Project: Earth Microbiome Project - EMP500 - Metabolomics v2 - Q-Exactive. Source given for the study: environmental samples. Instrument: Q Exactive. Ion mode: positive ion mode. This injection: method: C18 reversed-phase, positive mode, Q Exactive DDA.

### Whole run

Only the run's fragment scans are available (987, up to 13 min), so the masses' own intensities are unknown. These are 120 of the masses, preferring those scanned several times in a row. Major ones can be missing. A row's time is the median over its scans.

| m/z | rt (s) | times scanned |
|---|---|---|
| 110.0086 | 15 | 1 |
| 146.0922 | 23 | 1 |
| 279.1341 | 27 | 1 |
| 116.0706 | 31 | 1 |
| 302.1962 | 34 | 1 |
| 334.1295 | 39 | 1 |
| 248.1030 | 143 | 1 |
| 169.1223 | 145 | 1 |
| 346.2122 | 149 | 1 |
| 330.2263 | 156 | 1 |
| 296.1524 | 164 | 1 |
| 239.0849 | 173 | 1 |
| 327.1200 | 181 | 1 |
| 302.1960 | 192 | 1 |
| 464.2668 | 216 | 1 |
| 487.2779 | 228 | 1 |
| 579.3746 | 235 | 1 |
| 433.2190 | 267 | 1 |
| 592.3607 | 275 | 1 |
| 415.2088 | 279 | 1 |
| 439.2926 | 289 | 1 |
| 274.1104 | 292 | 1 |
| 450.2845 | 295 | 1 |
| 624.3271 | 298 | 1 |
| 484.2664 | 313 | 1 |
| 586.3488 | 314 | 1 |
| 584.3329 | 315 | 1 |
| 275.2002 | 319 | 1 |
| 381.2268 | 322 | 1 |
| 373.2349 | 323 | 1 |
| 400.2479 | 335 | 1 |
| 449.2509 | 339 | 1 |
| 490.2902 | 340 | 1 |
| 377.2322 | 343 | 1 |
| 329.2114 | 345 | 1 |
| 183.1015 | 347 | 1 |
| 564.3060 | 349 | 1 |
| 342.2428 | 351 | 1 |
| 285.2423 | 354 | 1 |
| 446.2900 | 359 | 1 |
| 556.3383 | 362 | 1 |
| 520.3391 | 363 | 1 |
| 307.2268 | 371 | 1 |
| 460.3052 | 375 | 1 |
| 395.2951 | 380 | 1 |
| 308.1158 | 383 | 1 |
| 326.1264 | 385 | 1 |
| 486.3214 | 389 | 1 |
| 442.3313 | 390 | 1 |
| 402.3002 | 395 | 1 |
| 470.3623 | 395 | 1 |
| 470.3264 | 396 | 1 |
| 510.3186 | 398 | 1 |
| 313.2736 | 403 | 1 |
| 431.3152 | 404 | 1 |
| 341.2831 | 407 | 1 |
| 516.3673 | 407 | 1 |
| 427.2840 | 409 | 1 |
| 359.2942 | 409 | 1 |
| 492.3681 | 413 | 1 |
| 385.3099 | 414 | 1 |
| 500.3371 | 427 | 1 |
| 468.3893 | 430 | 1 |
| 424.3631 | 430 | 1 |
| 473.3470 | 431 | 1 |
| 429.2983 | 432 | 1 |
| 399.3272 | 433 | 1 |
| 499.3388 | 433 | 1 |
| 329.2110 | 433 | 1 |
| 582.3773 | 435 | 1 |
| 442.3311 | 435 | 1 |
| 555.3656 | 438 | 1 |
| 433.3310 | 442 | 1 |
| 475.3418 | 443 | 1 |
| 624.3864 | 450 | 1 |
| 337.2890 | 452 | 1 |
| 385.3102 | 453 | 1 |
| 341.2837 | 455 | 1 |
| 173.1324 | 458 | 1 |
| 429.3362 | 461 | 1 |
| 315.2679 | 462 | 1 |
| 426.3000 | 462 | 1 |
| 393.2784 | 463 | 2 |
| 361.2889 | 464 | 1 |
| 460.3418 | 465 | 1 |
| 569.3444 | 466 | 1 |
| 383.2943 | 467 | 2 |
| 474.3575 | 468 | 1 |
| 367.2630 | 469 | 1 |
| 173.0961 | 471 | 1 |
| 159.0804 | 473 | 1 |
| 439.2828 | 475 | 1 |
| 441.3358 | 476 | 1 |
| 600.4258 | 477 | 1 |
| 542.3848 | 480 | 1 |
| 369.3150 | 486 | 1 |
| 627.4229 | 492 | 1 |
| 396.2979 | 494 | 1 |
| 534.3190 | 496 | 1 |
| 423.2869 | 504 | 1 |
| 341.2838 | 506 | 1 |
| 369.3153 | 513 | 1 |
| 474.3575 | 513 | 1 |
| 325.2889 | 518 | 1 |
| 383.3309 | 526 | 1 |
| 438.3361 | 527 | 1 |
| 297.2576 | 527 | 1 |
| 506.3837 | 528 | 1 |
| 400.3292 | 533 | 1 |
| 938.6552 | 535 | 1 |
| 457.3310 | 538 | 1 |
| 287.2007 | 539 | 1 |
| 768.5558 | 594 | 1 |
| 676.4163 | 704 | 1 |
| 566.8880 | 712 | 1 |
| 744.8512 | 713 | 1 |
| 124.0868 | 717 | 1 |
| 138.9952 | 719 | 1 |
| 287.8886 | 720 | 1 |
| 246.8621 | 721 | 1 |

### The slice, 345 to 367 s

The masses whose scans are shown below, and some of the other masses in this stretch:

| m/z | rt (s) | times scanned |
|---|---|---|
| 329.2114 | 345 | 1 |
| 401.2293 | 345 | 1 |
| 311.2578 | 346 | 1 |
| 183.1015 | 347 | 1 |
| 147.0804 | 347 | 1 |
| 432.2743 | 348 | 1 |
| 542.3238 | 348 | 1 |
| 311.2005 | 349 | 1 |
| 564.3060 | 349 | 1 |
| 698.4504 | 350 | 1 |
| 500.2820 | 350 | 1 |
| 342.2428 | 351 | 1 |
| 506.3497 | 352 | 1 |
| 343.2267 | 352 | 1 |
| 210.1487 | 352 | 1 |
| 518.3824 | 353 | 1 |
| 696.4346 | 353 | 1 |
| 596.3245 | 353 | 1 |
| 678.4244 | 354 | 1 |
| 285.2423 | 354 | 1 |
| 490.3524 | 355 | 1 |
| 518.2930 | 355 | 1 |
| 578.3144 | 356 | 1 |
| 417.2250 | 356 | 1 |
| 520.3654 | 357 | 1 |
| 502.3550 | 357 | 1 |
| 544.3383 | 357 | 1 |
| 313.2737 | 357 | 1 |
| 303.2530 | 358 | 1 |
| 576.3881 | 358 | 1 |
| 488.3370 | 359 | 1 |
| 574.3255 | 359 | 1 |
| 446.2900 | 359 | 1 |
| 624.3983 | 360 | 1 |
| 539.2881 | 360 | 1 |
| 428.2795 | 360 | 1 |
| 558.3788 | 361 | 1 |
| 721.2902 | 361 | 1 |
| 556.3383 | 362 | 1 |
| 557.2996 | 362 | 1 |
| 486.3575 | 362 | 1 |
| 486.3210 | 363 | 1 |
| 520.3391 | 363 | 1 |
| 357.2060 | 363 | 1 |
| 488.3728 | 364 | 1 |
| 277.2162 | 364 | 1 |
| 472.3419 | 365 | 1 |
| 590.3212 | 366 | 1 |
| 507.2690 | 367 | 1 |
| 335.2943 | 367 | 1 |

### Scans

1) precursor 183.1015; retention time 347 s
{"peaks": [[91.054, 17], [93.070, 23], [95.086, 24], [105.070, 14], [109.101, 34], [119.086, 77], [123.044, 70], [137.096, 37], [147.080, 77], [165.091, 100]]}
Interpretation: The ion is C10H15O3+. Confidence 1.00.
Annotated peaks:
  91.054 C7H7+ (C3H8O3 lost)
  93.070 C7H9+ (C3H6O3 lost)
  95.086 C7H11+ (C3H4O3 lost)
  105.070 C8H9+ (C2H6O3 lost)
  109.101 C8H13+ (C2H2O3 lost)
  119.086 C9H11+ (CH2O2 + H2O lost)
  123.044 C7H7O2+ (C3H8O lost)
  137.096 C9H13O+ (CH2O2 lost)
  147.080 C10H11O+ (2 H2O lost)
  165.091 C10H13O2+ (H2O lost)

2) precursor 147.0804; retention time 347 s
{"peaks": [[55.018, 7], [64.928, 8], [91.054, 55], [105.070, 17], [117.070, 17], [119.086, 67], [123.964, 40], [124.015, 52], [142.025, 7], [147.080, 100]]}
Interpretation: The ion is C10H11O+. Confidence 1.00.
Annotated peaks:
  55.018 C3H3O+ (C7H8 lost)
  91.054 C7H7+ (C3H4O lost)
  105.070 C8H9+ (C2H2O lost)
  117.070 C9H9+ (CH2O lost)
  119.086 C9H11+ (CO lost)
  147.080 C10H11O+ (precursor)

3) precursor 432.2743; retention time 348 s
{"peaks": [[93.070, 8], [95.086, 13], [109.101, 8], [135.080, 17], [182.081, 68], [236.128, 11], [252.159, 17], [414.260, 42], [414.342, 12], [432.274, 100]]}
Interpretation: Best ion formula, uncertain: C25H38NO5+. Confidence 0.90.
Annotated peaks:
  93.070 C7H9+
  95.086 C7H11+
  109.101 C8H13+
  135.080 C9H11O+
  182.081 C9H12NO3+
  236.128 C13H18NO3+ (C12H20O2 lost)
  252.159 C14H22NO3+ (C11H16O2 lost)
  432.274 C25H38NO5+ (precursor)

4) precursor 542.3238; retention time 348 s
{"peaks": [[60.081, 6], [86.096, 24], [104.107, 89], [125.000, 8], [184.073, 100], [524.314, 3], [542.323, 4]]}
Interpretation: Lipid: LPC 20:5 (C28H48NO7P, [M+H]+).
Annotated peaks:
  60.081 C3H10N+
  86.096 C5H12N+
  104.107 C5H14NO+
  125.000 C2H6O4P+
  184.073 C5H15NO4P+
  542.323 C28H49NO7P+ (precursor)

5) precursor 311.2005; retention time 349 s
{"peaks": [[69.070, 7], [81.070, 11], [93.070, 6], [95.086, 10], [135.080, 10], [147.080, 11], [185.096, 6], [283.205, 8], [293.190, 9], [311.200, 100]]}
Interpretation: The ion is C21H27O2+. Confidence 1.00.
Annotated peaks:
  69.070 C5H9+
  81.070 C6H9+
  93.070 C7H9+
  95.086 C7H11+
  135.080 C9H11O+ (C12H16O lost)
  147.080 C10H11O+ (C11H16O lost)
  185.096 C13H13O+ (C8H14O lost)
  283.205 C20H27O+ (CO lost)
  293.190 C21H25O+ (H2O lost)
  311.200 C21H27O2+ (precursor)

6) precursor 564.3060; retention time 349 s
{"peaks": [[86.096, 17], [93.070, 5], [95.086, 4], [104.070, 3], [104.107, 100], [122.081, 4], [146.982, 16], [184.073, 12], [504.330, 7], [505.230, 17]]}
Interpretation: Appears at about the same time as scan 4, and together they fit one molecule, C28H48NO7P, as [M+H]+ there and [M+Na]+ here. Tentatively the lipid LPC 20:5 (C28H48NO7P, [M+Na]+). Confidence 0.65.
Annotated peaks:
  86.096 C5H12N+
  93.070 C7H9+
  95.086 C7H11+
  104.107 C5H14NO+
  122.081 C4H12NO3+
  146.982 C2H5NaO4P+

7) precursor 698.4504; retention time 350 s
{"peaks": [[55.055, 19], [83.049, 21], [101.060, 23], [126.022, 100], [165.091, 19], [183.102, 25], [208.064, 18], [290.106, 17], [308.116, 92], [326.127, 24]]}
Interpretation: Low-mass fragments fit 165.091 C10H13O2+, 101.060 C5H9O2+, 83.049 C5H7O+.

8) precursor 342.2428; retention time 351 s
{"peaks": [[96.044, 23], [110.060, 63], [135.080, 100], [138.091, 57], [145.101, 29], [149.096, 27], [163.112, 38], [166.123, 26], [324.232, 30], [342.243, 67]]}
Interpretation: The ion is C22H32NO2+. Confidence 0.99.
Annotated peaks:
  96.044 C5H6NO+
  110.060 C6H8NO+
  135.080 C9H11O+
  138.091 C8H12NO+
  145.101 C11H13+ (C11H19NO2 lost)
  149.096 C10H13O+ (C12H19NO lost)
  163.112 C11H15O+ (C11H17NO lost)
  166.123 C10H16NO+ (C12H16O lost)
  324.232 C22H30NO+ (H2O lost)
  342.243 C22H32NO2+ (precursor)

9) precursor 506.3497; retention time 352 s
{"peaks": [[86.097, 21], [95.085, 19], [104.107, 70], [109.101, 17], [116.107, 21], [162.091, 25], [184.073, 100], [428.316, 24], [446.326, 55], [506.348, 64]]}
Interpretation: Low-mass fragments fit 116.107 C6H14NO+, 109.101 C8H13+, 104.107 C5H14NO+, 95.085 C7H11+, 86.097 C5H12N+. Often a marker: 104.107 (choline); isomers are possible.

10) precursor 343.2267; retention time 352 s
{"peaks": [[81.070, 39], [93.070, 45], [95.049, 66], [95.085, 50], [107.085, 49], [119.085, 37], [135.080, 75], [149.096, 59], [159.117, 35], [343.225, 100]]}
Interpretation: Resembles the [M+H]+ spectrum of Medrysone (CC(=O)C1CCC2C3CC(C)C4=CC(=O)CCC4(C)C3C(O)CC12C, m/z 345.2424); the precursor differs by -H2. That gives C22H30O3 ([M+H]+). The link is tentative.
Annotated peaks:
  81.070 C6H9+
  93.070 C7H9+
  95.049 C6H7O+
  95.085 C7H11+
  107.085 C8H11+
  119.085 C9H11+
  135.080 C9H11O+
  149.096 C10H13O+ (C12H18O2 lost)
  159.117 C12H15+ (C10H16O3 lost)
  343.225 C22H31O3+ (precursor)

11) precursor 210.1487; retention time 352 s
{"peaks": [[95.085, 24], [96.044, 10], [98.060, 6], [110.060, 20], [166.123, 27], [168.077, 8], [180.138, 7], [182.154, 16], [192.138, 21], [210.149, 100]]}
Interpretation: The ion is C12H20NO2+. Confidence 0.99.
Annotated peaks:
  95.085 C7H11+ (C5H9NO2 lost)
  96.044 C5H6NO+ (C7H14O lost)
  98.060 C5H8NO+ (C7H12O lost)
  110.060 C6H8NO+ (C6H12O lost)
  166.123 C10H16NO+ (C2H4O lost)
  180.138 C11H18NO+ (CH2O lost)
  182.154 C11H20NO+ (CO lost)
  192.138 C12H18NO+ (H2O lost)
  210.149 C12H20NO2+ (precursor)

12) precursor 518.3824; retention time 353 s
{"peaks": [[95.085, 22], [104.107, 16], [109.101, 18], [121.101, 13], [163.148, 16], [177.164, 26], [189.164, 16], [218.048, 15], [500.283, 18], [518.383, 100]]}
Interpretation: Low-mass fragments fit 163.148 C12H19+, 109.101 C8H13+, 104.107 C5H14NO+, 95.085 C7H11+. Often a marker: 104.107 (choline); isomers are possible.

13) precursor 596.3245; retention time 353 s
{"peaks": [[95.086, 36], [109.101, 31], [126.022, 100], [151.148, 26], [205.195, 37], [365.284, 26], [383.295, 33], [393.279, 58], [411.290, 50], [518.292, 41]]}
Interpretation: Formula candidates: C31H50NO8S+ 0.79. Under C31H50NO8S+: fragments: 518.292 C29H44NO5S+, 411.290 C27H39O3+, 393.279 C27H37O2+, 383.295 C26H39O2+, 365.284 C26H37O+, 205.195 C15H25+, 151.148 C11H19+, 126.022 C2H8NO3S+, 109.101 C8H13+, 95.086 C7H11+.

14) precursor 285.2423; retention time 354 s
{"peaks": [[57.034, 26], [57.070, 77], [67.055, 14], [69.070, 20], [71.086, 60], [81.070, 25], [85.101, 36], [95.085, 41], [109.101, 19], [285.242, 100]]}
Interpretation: The ion is C17H33O3+. Confidence 1.00. Class: Glycerolipids.
Annotated peaks:
  57.034 C3H5O+
  57.070 C4H9+
  67.055 C5H7+
  69.070 C5H9+
  71.086 C5H11+
  81.070 C6H9+
  85.101 C6H13+
  95.085 C7H11+ (C10H22O3 lost)
  109.101 C8H13+ (C9H20O3 lost)
  285.242 C17H33O3+ (precursor)

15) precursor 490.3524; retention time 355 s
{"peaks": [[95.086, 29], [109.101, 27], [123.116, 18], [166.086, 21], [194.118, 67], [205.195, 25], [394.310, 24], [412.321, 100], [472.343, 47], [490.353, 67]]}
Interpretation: The ion is C29H48NO5+. Confidence 0.99.
Annotated peaks:
  95.086 C7H11+
  109.101 C8H13+
  166.086 C9H12NO2+
  194.118 C11H16NO2+
  205.195 C15H25+
  394.310 C27H40NO+
  412.321 C27H42NO2+ (C2H6O3 lost)
  472.343 C29H46NO4+ (H2O lost)
  490.353 C29H48NO5+ (precursor)

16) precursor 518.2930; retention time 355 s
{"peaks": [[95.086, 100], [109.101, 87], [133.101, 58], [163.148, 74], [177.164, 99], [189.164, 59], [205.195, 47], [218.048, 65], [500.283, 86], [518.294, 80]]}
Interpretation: Precursor ion composition C29H44NO5S+; no structure assigned.
Annotated peaks:
  95.086 C7H11+
  109.101 C8H13+
  163.148 C12H19+
  177.164 C13H21+
  189.164 C14H21+
  205.195 C15H25+
  218.048 C8H12NO4S+
  500.283 C29H42NO4S+ (H2O lost)
  518.294 C29H44NO5S+ (precursor)

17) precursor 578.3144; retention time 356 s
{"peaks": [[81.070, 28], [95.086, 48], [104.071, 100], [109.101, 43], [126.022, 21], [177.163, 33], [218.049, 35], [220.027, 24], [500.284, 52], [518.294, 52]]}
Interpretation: Neutral losses: C2H4O2 to 518.294. Low-mass fragments fit 109.101 C8H13+, 104.071 C4H10NO2+, 95.086 C7H11+, 81.070 C6H9+.

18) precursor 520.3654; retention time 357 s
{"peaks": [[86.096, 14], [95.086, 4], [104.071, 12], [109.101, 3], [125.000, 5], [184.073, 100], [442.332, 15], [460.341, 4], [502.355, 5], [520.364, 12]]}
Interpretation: Formula candidates: C27H54NO6S+ 0.19. Low-mass fragments fit 104.071 C4H10NO2+, 86.096 C5H12N+.

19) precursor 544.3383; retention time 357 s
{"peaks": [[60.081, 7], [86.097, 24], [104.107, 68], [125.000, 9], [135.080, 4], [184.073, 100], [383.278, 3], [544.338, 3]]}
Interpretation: Lipid: LPC 20:4 (C28H50NO7P, [M+H]+).
Annotated peaks:
  60.081 C3H10N+
  86.097 C5H12N+
  104.107 C5H14NO+
  125.000 C2H6O4P+
  184.073 C5H15NO4P+
  544.338 C28H51NO7P+ (precursor)

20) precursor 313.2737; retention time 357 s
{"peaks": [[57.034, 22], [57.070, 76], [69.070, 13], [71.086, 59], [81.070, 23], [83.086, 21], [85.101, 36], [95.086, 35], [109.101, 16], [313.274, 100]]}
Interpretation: [M+H-H2O]+ of MG 16:0, C19H38O4. Confidence 0.92.
Annotated peaks:
  57.034 C3H5O+
  57.070 C4H9+
  69.070 C5H9+
  71.086 C5H11+
  81.070 C6H9+
  83.086 C6H11+
  85.101 C6H13+
  95.086 C7H11+
  109.101 C8H13+
  313.274 C19H37O3+ (precursor)

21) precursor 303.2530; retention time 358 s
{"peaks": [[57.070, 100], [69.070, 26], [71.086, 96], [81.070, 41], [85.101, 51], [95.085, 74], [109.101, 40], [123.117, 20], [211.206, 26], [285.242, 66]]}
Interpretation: MG 14:0, C17H34O4, [M+H]+ (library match). (monoacylglycerol).
Annotated peaks:
  57.070 C4H9+
  69.070 C5H9+
  71.086 C5H11+
  81.070 C6H9+
  85.101 C6H13+
  95.085 C7H11+
  109.101 C8H13+
  211.206 C14H27O+ (C3H8O3 lost)
  285.242 C17H33O3+ (H2O lost)

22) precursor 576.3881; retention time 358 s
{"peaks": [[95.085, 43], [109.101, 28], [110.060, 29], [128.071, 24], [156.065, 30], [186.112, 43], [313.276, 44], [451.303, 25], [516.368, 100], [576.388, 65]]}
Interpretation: Formula candidates: C33H54NO7+ 0.15. Neutral losses: C2H4O2 to 516.368. Low-mass fragments fit 156.065 C7H10NO3+, 128.071 C6H10NO2+, 110.060 C6H8NO+, 109.101 C8H13+, 95.085 C7H11+.

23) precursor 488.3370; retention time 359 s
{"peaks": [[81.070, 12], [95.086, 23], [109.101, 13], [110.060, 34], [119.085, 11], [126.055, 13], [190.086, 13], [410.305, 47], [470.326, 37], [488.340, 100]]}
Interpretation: The ion is C29H46NO5+. Confidence 1.00.
Annotated peaks:
  81.070 C6H9+
  95.086 C7H11+
  109.101 C8H13+
  110.060 C6H8NO+
  119.085 C9H11+
  126.055 C6H8NO2+
  190.086 C11H12NO2+
  410.305 C27H40NO2+ (C2H6O3 lost)
  470.326 C29H44NO4+ (H2O lost)
  488.340 C29H46NO5+ (precursor)

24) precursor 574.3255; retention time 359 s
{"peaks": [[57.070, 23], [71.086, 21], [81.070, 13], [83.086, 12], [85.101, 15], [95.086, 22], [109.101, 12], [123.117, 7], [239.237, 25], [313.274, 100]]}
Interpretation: Tentatively the lipid SQMG 16:0 (C25H48O11S, [M+NH4]+). Confidence 0.58.
Annotated peaks:
  57.070 C4H9+
  71.086 C5H11+
  81.070 C6H9+
  83.086 C6H11+
  85.101 C6H13+
  95.086 C7H11+
  109.101 C8H13+
  239.237 C16H31O+
  313.274 C19H37O3+

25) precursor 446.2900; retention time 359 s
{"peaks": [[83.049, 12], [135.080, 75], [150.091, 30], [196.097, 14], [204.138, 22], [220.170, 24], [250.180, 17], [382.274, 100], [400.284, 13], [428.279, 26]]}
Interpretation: The ion is C26H40NO5+. Confidence 1.00.
Annotated peaks:
  83.049 C5H7O+
  135.080 C9H11O+
  150.091 C9H12NO+
  196.097 C10H14NO3+
  204.138 C13H18NO+
  220.170 C14H22NO+
  250.180 C15H24NO2+ (C11H16O3 lost)
  382.274 C25H36NO2+ (CH2O2 + H2O lost)
  400.284 C25H38NO3+ (CH2O2 lost)
  428.279 C26H38NO4+ (H2O lost)

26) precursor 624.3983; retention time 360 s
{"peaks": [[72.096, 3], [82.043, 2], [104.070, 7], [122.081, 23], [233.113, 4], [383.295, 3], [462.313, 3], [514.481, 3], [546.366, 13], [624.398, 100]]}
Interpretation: Low-mass fragments fit 122.081 C4H12NO3+, 104.070 C4H10NO2+.

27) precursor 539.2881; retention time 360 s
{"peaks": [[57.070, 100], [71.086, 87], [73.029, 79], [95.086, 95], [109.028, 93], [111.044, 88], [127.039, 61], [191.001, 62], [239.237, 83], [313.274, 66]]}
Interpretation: The ion is C25H47O10S+. Another ion of the same compound would help confirm this. Confidence 0.92.
Annotated peaks:
  57.070 C4H9+
  71.086 C5H11+
  73.029 C3H5O2+
  95.086 C7H11+
  109.028 C6H5O2+
  111.044 C6H7O2+
  127.039 C6H7O3+
  191.001 C6H7O5S+
  239.237 C16H31O+
  313.274 C19H37O3+

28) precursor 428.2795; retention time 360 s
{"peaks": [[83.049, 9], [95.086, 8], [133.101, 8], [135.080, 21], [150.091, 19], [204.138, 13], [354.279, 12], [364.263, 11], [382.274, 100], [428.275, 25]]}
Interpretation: The ion is C26H38NO4+. Confidence 1.00. Class: Prenol lipids.
Annotated peaks:
  83.049 C5H7O+
  95.086 C7H11+
  135.080 C9H11O+
  150.091 C9H12NO+
  204.138 C13H18NO+
  354.279 C24H36NO+ (C2H2O3 lost)
  364.263 C25H34NO+ (CH2O2 + H2O lost)
  382.274 C25H36NO2+ (CH2O2 lost)
  428.275 C26H38NO4+ (precursor)

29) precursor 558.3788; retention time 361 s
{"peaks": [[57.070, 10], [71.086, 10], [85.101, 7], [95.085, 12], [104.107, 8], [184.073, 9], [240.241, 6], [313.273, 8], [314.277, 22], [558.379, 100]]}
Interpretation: Low-mass fragments fit 104.107 C5H14NO+, 95.085 C7H11+, 85.101 C6H13+, 71.086 C5H11+, 57.070 C4H9+. Often a marker: 104.107 (choline); isomers are possible.

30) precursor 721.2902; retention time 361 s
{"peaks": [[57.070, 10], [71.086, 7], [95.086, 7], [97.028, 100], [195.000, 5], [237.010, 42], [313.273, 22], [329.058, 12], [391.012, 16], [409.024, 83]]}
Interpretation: Low-mass fragments fit 97.028 C5H5O2+, 95.086 C7H11+, 71.086 C5H11+, 57.070 C4H9+.

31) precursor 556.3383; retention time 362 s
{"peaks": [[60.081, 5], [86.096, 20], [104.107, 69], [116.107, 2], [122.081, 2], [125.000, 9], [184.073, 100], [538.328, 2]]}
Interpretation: [M+H]+ of LPC 21:5, C29H50NO7P (rule-based lipid annotation).
Annotated peaks:
  60.081 C3H10N+
  86.096 C5H12N+
  104.107 C5H14NO+
  125.000 C2H6O4P+
  184.073 C5H15NO4P+

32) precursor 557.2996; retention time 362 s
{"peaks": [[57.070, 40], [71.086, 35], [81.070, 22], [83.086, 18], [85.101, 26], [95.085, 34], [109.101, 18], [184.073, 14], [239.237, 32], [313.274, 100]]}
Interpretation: Comes out with scan 24, and the two masses fit one molecule, C25H48O11S, as [M+NH4]+ there and [M+H]+ here. Likely the lipid SQMG 16:0 (C25H48O11S, [M+H]+). Confidence 0.73.
Annotated peaks:
  57.070 C4H9+
  71.086 C5H11+
  81.070 C6H9+
  83.086 C6H11+
  85.101 C6H13+
  95.085 C7H11+
  109.101 C8H13+
  239.237 C16H31O+
  313.274 C19H37O3+

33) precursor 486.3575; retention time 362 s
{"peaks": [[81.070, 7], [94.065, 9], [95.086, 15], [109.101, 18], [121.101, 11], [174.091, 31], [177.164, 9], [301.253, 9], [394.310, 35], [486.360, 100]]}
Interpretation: The ion is C30H48NO4+. Confidence 0.96.
Annotated peaks:
  81.070 C6H9+
  94.065 C6H8N+
  95.086 C7H11+
  109.101 C8H13+
  174.091 C11H12NO+
  177.164 C13H21+
  301.253 C21H33O+ (C9H15NO3 lost)
  394.310 C27H40NO+ (C3H8O3 lost)
  486.360 C30H48NO4+ (precursor)

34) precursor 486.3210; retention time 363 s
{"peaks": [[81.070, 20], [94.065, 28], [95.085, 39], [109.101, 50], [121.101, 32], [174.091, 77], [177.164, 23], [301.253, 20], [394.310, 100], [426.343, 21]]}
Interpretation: Best ion formula, uncertain: C29H44NO5+. Confidence 0.82.
Annotated peaks:
  81.070 C6H9+
  94.065 C6H8N+
  95.085 C7H11+
  109.101 C8H13+
  174.091 C11H12NO+
  177.164 C13H21+
  301.253 C21H33O+ (C8H11NO4 lost)
  394.310 C27H40NO+ (C2H4O4 lost)

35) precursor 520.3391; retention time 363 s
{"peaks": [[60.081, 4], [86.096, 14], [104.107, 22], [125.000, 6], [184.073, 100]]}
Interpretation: lysophosphatidylcholine; LPC 18:2; C26H50NO7P; [M+H]+.
Annotated peaks:
  86.096 C5H12N+
  104.107 C5H14NO+
  125.000 C2H6O4P+
  184.073 C5H15NO4P+

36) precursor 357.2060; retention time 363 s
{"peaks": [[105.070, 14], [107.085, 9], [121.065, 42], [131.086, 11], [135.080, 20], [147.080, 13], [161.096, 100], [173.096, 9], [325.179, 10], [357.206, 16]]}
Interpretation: The ion is C22H29O4+. Confidence 1.00.
Annotated peaks:
  105.070 C8H9+
  107.085 C8H11+
  121.065 C8H9O+
  131.086 C10H11+
  135.080 C9H11O+
  147.080 C10H11O+
  161.096 C11H13O+ (C11H16O3 lost)
  173.096 C12H13O+ (C10H16O3 lost)
  325.179 C21H25O3+ (CH4O lost)
  357.206 C22H29O4+ (precursor)

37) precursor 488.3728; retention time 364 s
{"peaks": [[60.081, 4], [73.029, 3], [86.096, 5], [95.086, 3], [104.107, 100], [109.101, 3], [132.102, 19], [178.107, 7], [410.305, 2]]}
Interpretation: Best ion formula, uncertain: C30H50NO4+. Confidence 0.81.
Annotated peaks:
  60.081 C3H10N+
  86.096 C5H12N+
  104.107 C5H14NO+
  132.102 C6H14NO2+
  178.107 C7H16NO4+

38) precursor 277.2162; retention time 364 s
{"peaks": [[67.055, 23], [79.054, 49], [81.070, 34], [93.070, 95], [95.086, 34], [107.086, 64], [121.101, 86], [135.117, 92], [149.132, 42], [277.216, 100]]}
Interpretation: The ion is C18H29O2+. Confidence 1.00.
Annotated peaks:
  67.055 C5H7+
  79.054 C6H7+ (C12H22O2 lost)
  81.070 C6H9+ (C12H20O2 lost)
  93.070 C7H9+ (C11H20O2 lost)
  95.086 C7H11+ (C11H18O2 lost)
  107.086 C8H11+ (C10H18O2 lost)
  149.132 C11H17+ (C7H12O2 lost)
  277.216 C18H29O2+ (precursor)

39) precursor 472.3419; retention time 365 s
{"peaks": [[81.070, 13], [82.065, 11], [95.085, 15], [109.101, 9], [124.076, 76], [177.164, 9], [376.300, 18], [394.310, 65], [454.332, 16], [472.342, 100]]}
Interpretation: The ion is C29H46NO4+. Confidence 0.99.
Annotated peaks:
  81.070 C6H9+
  82.065 C5H8N+
  95.085 C7H11+
  109.101 C8H13+
  124.076 C7H10NO+
  177.164 C13H21+
  376.300 C27H38N+
  394.310 C27H40NO+ (C2H6O3 lost)
  454.332 C29H44NO3+ (H2O lost)
  472.342 C29H46NO4+ (precursor)

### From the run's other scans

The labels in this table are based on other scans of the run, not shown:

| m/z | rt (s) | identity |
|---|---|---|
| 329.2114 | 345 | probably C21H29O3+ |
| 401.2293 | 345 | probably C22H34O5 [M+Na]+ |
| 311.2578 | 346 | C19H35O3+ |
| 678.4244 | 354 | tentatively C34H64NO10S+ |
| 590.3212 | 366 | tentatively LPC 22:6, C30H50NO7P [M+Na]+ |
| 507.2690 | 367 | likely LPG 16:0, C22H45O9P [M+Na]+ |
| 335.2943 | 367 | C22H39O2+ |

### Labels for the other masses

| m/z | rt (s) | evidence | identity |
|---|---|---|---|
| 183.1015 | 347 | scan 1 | C10H15O3+ |
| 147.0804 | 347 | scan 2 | C10H11O+ |
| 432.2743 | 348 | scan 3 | tentatively C25H38NO5+ |
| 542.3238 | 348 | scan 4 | LPC 20:5, C28H48NO7P [M+H]+ |
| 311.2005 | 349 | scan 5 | C21H27O2+ |
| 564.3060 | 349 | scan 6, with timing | probably [M+Na]+ of the molecule that gives 542.3238 (LPC 20:5) |
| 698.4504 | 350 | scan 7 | unknown |
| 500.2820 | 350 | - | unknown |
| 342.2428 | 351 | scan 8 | C22H32NO2+ |
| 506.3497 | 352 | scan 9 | unknown |
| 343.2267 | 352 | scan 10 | probably C22H30O3 [M+H]+ |
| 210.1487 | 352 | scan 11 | C12H20NO2+ |
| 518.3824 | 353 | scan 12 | unknown |
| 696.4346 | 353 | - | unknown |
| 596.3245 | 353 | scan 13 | unknown |
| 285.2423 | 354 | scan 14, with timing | probably [M+H-H2O]+ of the molecule that gives 303.2530 (putatively MG 14:0) |
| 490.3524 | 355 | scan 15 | C29H48NO5+ |
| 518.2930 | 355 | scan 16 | C29H44NO5S+ |
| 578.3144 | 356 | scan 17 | unknown |
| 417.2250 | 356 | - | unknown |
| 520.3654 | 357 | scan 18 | unknown |
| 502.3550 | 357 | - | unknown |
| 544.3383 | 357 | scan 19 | LPC 20:4, C28H50NO7P [M+H]+ |
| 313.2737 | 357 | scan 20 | MG 16:0, C19H38O4 [M+H-H2O]+ |
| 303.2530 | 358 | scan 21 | putatively MG 14:0, C17H34O4 [M+H]+ |
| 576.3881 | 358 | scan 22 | unknown |
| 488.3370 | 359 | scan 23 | C29H46NO5+ |
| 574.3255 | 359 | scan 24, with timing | probably [M+NH4]+ of the molecule that gives 557.2996 (likely SQMG 16:0) |
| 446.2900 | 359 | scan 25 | C26H40NO5+ |
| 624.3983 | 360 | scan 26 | unknown |
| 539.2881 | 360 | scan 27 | probably C25H47O10S+ |
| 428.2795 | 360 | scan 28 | C26H38NO4+ |
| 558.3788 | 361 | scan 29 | unknown |
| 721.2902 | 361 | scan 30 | unknown |
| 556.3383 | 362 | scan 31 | LPC 21:5, C29H50NO7P [M+H]+ |
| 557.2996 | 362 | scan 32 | likely SQMG 16:0, C25H48O11S [M+H]+ |
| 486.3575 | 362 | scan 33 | C30H48NO4+ |
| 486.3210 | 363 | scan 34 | tentatively C29H44NO5+ |
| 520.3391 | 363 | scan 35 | LPC 18:2, C26H50NO7P [M+H]+ |
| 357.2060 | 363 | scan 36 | C22H29O4+ |
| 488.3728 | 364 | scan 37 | tentatively C30H50NO4+ |
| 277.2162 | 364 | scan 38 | C18H29O2+ |
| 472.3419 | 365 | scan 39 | C29H46NO4+ |

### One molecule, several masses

- At 348 s, 2 masses probably come from one molecule, LPC 20:5 (C28H48NO7P): 542.3238 [M+H]+ and 564.3060 [M+Na]+.
- At 358 s, 2 masses probably come from one molecule, putatively MG 14:0 (C17H34O4): 303.2530 [M+H]+ and 285.2423 [M+H-H2O]+.
- At 362 s, 2 masses probably come from one molecule, likely SQMG 16:0 (C25H48O11S): 557.2996 [M+H]+ and 574.3255 [M+NH4]+.